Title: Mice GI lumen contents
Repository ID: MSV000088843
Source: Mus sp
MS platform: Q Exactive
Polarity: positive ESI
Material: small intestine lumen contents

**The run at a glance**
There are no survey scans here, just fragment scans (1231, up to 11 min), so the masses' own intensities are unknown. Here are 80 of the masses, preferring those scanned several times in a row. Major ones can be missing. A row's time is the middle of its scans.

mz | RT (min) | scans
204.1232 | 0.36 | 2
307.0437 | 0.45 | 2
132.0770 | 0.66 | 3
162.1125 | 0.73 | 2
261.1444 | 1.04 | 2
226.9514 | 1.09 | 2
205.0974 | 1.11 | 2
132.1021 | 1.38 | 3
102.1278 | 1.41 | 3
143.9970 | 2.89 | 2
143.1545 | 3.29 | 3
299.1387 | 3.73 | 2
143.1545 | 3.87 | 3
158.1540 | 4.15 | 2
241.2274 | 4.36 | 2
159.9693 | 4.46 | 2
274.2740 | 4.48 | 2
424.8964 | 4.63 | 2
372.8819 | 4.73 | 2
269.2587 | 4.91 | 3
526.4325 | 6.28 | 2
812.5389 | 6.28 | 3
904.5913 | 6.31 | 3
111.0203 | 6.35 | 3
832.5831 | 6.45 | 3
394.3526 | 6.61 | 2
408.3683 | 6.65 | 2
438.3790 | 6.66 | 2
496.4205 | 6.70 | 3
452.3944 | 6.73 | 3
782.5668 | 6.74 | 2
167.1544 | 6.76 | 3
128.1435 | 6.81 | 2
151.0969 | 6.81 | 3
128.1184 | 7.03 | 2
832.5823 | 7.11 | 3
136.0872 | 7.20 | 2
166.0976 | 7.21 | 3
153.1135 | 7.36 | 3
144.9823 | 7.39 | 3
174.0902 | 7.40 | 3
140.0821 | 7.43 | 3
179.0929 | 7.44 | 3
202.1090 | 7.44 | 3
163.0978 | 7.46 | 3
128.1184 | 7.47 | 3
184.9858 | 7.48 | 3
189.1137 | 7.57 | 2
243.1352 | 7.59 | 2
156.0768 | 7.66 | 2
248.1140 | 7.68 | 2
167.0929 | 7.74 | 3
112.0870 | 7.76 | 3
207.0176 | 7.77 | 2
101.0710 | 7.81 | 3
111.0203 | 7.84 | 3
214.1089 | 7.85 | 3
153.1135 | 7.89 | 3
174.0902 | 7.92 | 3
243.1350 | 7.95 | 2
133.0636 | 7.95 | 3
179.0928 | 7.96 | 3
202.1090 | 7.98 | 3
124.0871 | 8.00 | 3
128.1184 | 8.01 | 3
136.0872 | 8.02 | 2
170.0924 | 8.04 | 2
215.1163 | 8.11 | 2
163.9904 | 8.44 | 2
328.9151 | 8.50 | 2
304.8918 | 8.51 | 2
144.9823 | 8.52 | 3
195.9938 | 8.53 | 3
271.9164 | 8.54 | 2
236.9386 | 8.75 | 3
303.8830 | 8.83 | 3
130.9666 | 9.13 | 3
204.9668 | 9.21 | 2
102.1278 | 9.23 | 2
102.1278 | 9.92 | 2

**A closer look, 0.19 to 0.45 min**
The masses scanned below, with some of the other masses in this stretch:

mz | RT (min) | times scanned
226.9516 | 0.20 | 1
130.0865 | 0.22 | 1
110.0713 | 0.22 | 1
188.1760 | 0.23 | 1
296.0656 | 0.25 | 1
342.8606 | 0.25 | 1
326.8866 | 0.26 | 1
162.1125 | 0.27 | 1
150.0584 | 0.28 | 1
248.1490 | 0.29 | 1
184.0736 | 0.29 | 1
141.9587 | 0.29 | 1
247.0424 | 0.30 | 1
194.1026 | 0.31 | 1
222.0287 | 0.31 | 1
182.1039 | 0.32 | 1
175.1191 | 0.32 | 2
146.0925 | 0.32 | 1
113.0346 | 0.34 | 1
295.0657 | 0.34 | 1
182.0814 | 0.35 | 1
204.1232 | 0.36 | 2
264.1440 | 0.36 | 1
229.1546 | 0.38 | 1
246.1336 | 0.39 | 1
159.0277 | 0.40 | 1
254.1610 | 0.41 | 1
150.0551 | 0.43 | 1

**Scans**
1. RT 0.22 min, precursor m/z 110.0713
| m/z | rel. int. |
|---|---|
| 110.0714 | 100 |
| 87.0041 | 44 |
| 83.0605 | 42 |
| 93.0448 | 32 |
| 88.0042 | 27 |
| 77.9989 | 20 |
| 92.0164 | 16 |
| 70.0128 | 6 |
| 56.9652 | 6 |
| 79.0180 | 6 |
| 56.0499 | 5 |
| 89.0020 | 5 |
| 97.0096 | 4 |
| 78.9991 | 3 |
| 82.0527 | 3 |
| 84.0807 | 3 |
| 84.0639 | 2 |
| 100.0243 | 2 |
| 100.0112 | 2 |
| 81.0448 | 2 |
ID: C5H8N3+; most likely C5H7N3 as [M+H]+. No structure assigned.

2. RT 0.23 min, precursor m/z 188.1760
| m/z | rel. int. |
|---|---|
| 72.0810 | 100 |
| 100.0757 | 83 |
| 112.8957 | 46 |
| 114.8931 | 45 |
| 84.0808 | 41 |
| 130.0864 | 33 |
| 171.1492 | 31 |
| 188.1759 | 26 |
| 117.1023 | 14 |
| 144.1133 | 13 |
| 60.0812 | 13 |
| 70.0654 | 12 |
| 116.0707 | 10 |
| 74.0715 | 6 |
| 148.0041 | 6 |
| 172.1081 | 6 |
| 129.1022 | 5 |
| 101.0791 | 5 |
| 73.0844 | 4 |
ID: [M+H]+ of C9H21N3O, probably N1-Acetylspermidine, CC(=O)NCCCNCCCCN.
Peak assignments: 188.1759: C9H22N3O+ precursor | 171.1492: C9H19N2O+ (NH3 lost) | 144.1133: C6H14N3O+ (C3H8 lost) | 129.1022: C6H13N2O+ from *CNCCCNC(C)=O | 117.1023: C5H13N2O+ from *NCCCNC(C)=O | 100.0757: C5H10NO+ from *CCCNC(C)=O | 84.0808: C5H10N+ | 72.0810: C4H10N+ from *CCCCN | 70.0654: C4H8N+ | 60.0812: C3H10N+
Structure candidates for C9H21N3O [M+H]+, most likely first: 0.84 N1-Acetylspermidine, CC(=O)NCCCNCCCCN | 0.16 something else

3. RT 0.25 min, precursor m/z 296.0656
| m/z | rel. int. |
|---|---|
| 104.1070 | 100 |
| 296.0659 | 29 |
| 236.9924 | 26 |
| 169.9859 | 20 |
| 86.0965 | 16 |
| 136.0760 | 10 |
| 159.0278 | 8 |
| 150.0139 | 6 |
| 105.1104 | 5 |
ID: [M+K]+ of C8H20NO6P, probably Glycero-3-phosphocholine, C[N+](C)(C)CCOP(=O)([O-])OCC(O)CO. Likely class: Glycerophospholipids.
Peak assignments: 296.0659: C8H20KNO6P+ precursor | 236.9924: C5H11KO6P+ from *CCOP(=O)([O-])OCC(O)CO | 136.0760: C8H10NO+ | 104.1070: C5H14NO+ choline | 86.0965: C5H12N+
Structure candidates for C8H20NO6P [M+K]+, most likely first: 0.79 Glycero-3-phosphocholine, C[N+](C)(C)CCOP(=O)([O-])OCC(O)CO | 0.21 something else

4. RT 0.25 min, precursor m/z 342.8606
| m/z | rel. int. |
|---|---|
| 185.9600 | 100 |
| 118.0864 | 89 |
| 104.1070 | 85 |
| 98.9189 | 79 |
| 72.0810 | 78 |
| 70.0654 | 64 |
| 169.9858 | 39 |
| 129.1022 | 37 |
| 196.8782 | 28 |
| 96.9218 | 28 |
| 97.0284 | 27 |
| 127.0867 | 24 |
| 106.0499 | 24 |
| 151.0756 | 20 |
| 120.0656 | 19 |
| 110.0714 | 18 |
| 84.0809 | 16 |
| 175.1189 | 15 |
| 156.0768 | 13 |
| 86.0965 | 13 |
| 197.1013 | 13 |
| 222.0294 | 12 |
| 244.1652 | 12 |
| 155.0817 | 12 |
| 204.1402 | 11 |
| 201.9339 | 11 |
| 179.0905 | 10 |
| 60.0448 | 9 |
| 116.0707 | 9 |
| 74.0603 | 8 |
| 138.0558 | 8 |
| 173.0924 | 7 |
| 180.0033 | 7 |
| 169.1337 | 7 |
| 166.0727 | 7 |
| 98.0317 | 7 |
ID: Small ions: 129.1022 C6H13N2O+, 127.0867 C6H11N2O+, 120.0656 C4H10NO3+, 118.0864 C5H12NO2+, 116.0707 C5H10NO2+, 110.0714 C5H8N3+, 106.0499 C3H8NO3+, 104.1070 C5H14NO+, 97.0284 C5H5O2+, 86.0965 C5H12N+, 84.0809 C5H10N+, 74.0603 C3H8NO+, 72.0810 C4H10N+, 70.0654 C4H8N+, 60.0448 C2H6NO+. Formula: undetermined. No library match.

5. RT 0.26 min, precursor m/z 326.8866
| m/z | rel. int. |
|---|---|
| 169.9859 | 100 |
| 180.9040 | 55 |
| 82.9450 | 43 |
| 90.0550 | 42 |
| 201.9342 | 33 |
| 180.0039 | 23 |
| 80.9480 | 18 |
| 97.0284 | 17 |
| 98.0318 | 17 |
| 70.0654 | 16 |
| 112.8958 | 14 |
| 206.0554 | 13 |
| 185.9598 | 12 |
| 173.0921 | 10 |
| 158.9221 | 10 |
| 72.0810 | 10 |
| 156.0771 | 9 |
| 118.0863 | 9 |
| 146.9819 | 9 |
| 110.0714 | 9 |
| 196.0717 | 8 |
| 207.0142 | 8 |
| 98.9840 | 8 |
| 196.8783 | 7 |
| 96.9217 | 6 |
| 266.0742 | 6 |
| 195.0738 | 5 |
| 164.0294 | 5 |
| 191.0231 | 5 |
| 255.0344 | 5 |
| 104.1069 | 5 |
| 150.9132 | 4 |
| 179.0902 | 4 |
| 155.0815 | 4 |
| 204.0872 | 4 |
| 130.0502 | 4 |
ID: Small ions: 118.0863 C5H12NO2+, 110.0714 C5H8N3+, 97.0284 C5H5O2+, 90.0550 C3H8NO2+, 72.0810 C4H10N+, 70.0654 C4H8N+. Formula: undetermined. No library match.

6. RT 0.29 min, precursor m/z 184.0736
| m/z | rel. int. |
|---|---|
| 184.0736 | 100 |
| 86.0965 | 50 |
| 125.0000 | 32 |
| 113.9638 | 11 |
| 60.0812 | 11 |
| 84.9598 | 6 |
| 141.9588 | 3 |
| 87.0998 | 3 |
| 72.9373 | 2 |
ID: Level 2: Phosphocholine | C5H14NO4P | [M+H]+ | C[N+](C)(C)CCOP(=O)([O-])O.
Peak assignments: 184.0736: C5H15NO4P+ precursor | 125.0000: C2H6O4P+ (C3H9N lost) | 86.0965: C5H12N+ (H3PO4 lost) | 60.0812: C3H10N+ protonated trimethylamine

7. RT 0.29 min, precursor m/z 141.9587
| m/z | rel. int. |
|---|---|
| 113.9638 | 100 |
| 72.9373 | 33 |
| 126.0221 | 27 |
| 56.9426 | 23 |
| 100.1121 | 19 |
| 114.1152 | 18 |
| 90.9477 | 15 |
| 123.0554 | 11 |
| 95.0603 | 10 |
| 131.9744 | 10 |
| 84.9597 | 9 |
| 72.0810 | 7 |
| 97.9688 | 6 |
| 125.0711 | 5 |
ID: Reads as inorganic or metal-containing ion.

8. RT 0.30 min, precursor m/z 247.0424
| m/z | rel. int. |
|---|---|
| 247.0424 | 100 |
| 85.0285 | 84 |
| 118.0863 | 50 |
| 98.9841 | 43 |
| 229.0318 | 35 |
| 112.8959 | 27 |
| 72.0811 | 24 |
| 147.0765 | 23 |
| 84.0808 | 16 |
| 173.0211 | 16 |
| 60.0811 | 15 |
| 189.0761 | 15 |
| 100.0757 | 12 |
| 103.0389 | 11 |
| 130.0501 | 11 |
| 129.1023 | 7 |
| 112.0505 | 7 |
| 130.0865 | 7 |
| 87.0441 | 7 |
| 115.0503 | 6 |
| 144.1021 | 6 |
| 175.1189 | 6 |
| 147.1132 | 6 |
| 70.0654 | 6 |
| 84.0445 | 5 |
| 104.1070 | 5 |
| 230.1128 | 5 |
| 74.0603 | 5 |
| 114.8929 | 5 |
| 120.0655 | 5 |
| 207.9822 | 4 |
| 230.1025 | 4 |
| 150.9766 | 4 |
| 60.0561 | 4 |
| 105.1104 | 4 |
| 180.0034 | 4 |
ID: Mass differences fit H2O to 229.0318. Small ions: 115.0503 C4H7N2O2+, 112.0505 C4H6N3O+, 103.0389 C4H7O3+, 87.0441 C4H7O2+, 85.0285 C4H5O2+, 84.0445 C4H6NO+. Formula: undetermined. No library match.

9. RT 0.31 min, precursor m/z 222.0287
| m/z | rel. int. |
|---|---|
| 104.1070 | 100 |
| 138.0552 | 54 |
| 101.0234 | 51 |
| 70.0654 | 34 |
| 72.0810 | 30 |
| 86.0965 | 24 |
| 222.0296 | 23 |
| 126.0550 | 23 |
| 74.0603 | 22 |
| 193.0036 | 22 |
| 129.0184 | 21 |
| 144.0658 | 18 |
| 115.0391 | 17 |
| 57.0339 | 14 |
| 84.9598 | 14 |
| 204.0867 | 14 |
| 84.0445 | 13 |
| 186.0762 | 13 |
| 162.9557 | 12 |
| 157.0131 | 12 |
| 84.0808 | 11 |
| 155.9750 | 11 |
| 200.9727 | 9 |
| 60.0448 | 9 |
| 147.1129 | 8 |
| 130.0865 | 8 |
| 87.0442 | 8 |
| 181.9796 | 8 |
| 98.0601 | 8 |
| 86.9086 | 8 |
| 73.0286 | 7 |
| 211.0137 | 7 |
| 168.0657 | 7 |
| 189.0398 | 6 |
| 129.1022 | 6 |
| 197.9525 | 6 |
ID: Appears at about the same time as scan 6, and together they fit one molecule, C5H14NO4P, as [M+H]+ there and [M+K]+ here. [M+K]+ of C5H14NO4P; best candidate, uncertain: Phosphocholine, C[N+](C)(C)CCOP(=O)([O-])O. This spectrum alone may not be enough to confirm it.
Peak assignments: 222.0296: C5H14KNO4P+ precursor | 193.0036: C4H11KO4P+ (CH3N lost) | 162.9557: C2H5KO4P+ (C3H9N lost) | 104.1070: C5H14NO+ | 98.0601: C5H8NO+ | 86.0965: C5H12N+ | 84.0808: C5H10N+ | 84.0445: C4H6NO+ | 74.0603: C3H8NO+ | 72.0810: C4H10N+ | 70.0654: C4H8N+ | 60.0448: C2H6NO+ | 57.0339: C3H5O+
Structure candidates for C5H14NO4P [M+K]+, most likely first: 0.58 Phosphocholine, C[N+](C)(C)CCOP(=O)([O-])O | 0.42 something else

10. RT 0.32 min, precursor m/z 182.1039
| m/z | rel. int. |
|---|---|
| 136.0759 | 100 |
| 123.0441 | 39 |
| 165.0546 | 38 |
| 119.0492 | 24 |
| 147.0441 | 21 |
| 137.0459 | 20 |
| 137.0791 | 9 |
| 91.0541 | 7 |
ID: Mass differences fit C2H7N to 137.0459. Small ions: 137.0459 C5H5N4O+, 136.0759 C8H10NO+, 123.0441 C7H7O2+. Formula: undetermined. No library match.

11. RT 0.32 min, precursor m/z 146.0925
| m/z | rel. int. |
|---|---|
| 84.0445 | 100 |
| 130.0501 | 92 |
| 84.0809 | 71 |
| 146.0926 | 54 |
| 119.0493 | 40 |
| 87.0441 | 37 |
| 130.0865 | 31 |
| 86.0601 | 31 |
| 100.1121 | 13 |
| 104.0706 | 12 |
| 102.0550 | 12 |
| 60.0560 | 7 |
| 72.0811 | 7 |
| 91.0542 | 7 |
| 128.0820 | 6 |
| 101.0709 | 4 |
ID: C5H12N3O2+; most likely C5H11N3O2 as [M+H]+. No structure assigned.

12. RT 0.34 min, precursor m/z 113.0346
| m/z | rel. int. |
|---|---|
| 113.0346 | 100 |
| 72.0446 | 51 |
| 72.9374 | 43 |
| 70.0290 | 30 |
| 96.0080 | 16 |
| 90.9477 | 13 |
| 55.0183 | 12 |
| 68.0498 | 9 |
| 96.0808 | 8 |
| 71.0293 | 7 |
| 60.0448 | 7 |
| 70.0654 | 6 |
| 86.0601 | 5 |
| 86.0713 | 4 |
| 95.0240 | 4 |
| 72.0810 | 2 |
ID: Ion formula C4H5N2O2+; adduct and structure open.

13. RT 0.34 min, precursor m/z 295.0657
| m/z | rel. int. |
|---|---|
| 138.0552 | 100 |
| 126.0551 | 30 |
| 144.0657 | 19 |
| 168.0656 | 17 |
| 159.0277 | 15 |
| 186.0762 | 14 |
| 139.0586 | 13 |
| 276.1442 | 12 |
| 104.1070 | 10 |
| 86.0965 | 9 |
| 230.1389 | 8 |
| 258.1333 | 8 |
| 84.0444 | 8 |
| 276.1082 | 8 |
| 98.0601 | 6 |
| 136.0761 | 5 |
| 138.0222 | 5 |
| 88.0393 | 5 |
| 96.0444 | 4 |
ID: Best ion formula, uncertain: C10H8N8NaO2+. A better scan would help confirm this.

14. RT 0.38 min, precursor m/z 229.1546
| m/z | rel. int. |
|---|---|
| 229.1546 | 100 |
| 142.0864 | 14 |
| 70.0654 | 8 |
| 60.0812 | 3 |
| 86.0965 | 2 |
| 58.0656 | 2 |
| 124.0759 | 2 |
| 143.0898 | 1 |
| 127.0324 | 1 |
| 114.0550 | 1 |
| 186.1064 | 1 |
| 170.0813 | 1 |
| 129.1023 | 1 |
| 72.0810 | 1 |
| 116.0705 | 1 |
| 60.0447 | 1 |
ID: [M]+ of C11H21N2O3; best candidate, uncertain: Tmap, CC(C(=O)N1CCCC1C(=O)[O-])[N+](C)(C)C.
Peak assignments: 229.1546: C11H21N2O3+ precursor | 170.0813: C8H12NO3+ (C3H9N lost) | 142.0864: C7H12NO2+ (C4H9NO lost) | 129.1023: C6H13N2O+ | 124.0759: C7H10NO+ | 116.0705: C5H10NO2+ | 114.0550: C5H8NO2+ | 86.0965: C5H12N+ | 72.0810: C4H10N+ | 70.0654: C4H8N+ | 60.0812: C3H10N+ | 60.0447: C2H6NO+ | 58.0656: C3H8N+
Structure candidates for C11H20N2O3 [M]+, most likely first: 0.69 Tmap, CC(C(=O)N1CCCC1C(=O)[O-])[N+](C)(C)C | 0.31 something else

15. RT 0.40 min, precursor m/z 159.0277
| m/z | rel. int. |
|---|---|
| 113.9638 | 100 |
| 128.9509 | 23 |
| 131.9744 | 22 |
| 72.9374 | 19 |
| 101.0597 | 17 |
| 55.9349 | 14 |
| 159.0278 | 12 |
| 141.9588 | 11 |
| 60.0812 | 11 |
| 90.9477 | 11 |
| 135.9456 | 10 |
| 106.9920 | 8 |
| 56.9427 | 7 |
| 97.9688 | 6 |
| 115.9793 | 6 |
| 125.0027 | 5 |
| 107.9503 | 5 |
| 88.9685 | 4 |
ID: Reads as inorganic or metal-containing ion.

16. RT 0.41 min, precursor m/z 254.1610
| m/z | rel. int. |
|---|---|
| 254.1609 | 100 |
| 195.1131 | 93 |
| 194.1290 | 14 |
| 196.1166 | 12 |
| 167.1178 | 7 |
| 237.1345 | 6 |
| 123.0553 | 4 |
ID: Tentatively Verpacamide A, NC(N)=NCCCC1NC(=O)C2CCCN2C1=O or a related isomer (C11H19N5O2, [M+H]+). Likely class: Carboxylic acids and derivatives.
Peak assignments: 254.1609: C11H20N5O2+ precursor | 237.1345: C11H17N4O2+ (NH3 lost) | 195.1131: C10H15N2O2+ (CH5N3 lost) | 194.1290: C10H16N3O+ (CH4N2O lost) | 167.1178: C9H15N2O+ (C2H5N3O lost) | 123.0553: C6H7N2O+

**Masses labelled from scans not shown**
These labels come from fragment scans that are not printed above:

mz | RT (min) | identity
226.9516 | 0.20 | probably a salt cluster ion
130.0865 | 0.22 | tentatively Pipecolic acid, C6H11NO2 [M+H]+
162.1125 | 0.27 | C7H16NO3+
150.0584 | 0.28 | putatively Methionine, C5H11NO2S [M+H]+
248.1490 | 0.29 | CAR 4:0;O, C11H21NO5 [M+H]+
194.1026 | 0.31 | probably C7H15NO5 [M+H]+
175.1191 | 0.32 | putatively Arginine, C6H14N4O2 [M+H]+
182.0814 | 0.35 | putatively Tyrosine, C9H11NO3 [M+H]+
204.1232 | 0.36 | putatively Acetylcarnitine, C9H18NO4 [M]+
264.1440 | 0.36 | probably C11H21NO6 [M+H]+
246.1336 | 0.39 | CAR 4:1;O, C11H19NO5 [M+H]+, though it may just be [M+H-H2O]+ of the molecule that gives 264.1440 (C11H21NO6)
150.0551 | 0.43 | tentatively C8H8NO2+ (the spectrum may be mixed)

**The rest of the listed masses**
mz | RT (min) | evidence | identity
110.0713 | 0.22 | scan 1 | probably C5H7N3 [M+H]+
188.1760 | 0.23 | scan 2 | likely N1-Acetylspermidine, C9H21N3O [M+H]+
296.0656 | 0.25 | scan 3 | likely Glycero-3-phosphocholine, C8H20NO6P [M+K]+
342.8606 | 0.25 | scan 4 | unlabelled
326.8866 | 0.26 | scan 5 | unlabelled
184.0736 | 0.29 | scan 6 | putatively Phosphocholine, C5H14NO4P [M+H]+
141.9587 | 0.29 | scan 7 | probably an inorganic or metal-containing ion
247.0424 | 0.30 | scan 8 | unlabelled
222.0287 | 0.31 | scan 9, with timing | probably [M+K]+ of the molecule that gives 184.0736 (putatively Phosphocholine)
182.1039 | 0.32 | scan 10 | unlabelled
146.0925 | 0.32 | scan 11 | probably C5H11N3O2 [M+H]+
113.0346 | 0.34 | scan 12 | probably C4H5N2O2+
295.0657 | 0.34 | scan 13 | tentatively C10H8N8NaO2+
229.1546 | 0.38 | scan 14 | tentatively Tmap, C11H21N2O3 [M]+
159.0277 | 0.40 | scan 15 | probably an inorganic or metal-containing ion
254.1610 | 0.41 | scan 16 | tentatively Verpacamide A or an isomer, C11H19N5O2 [M+H]+

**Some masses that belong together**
- At 0.29 min, 2 masses probably come from one molecule, putatively Phosphocholine (C5H14NO4P): 184.0736 [M+H]+ and 222.0287 [M+K]+.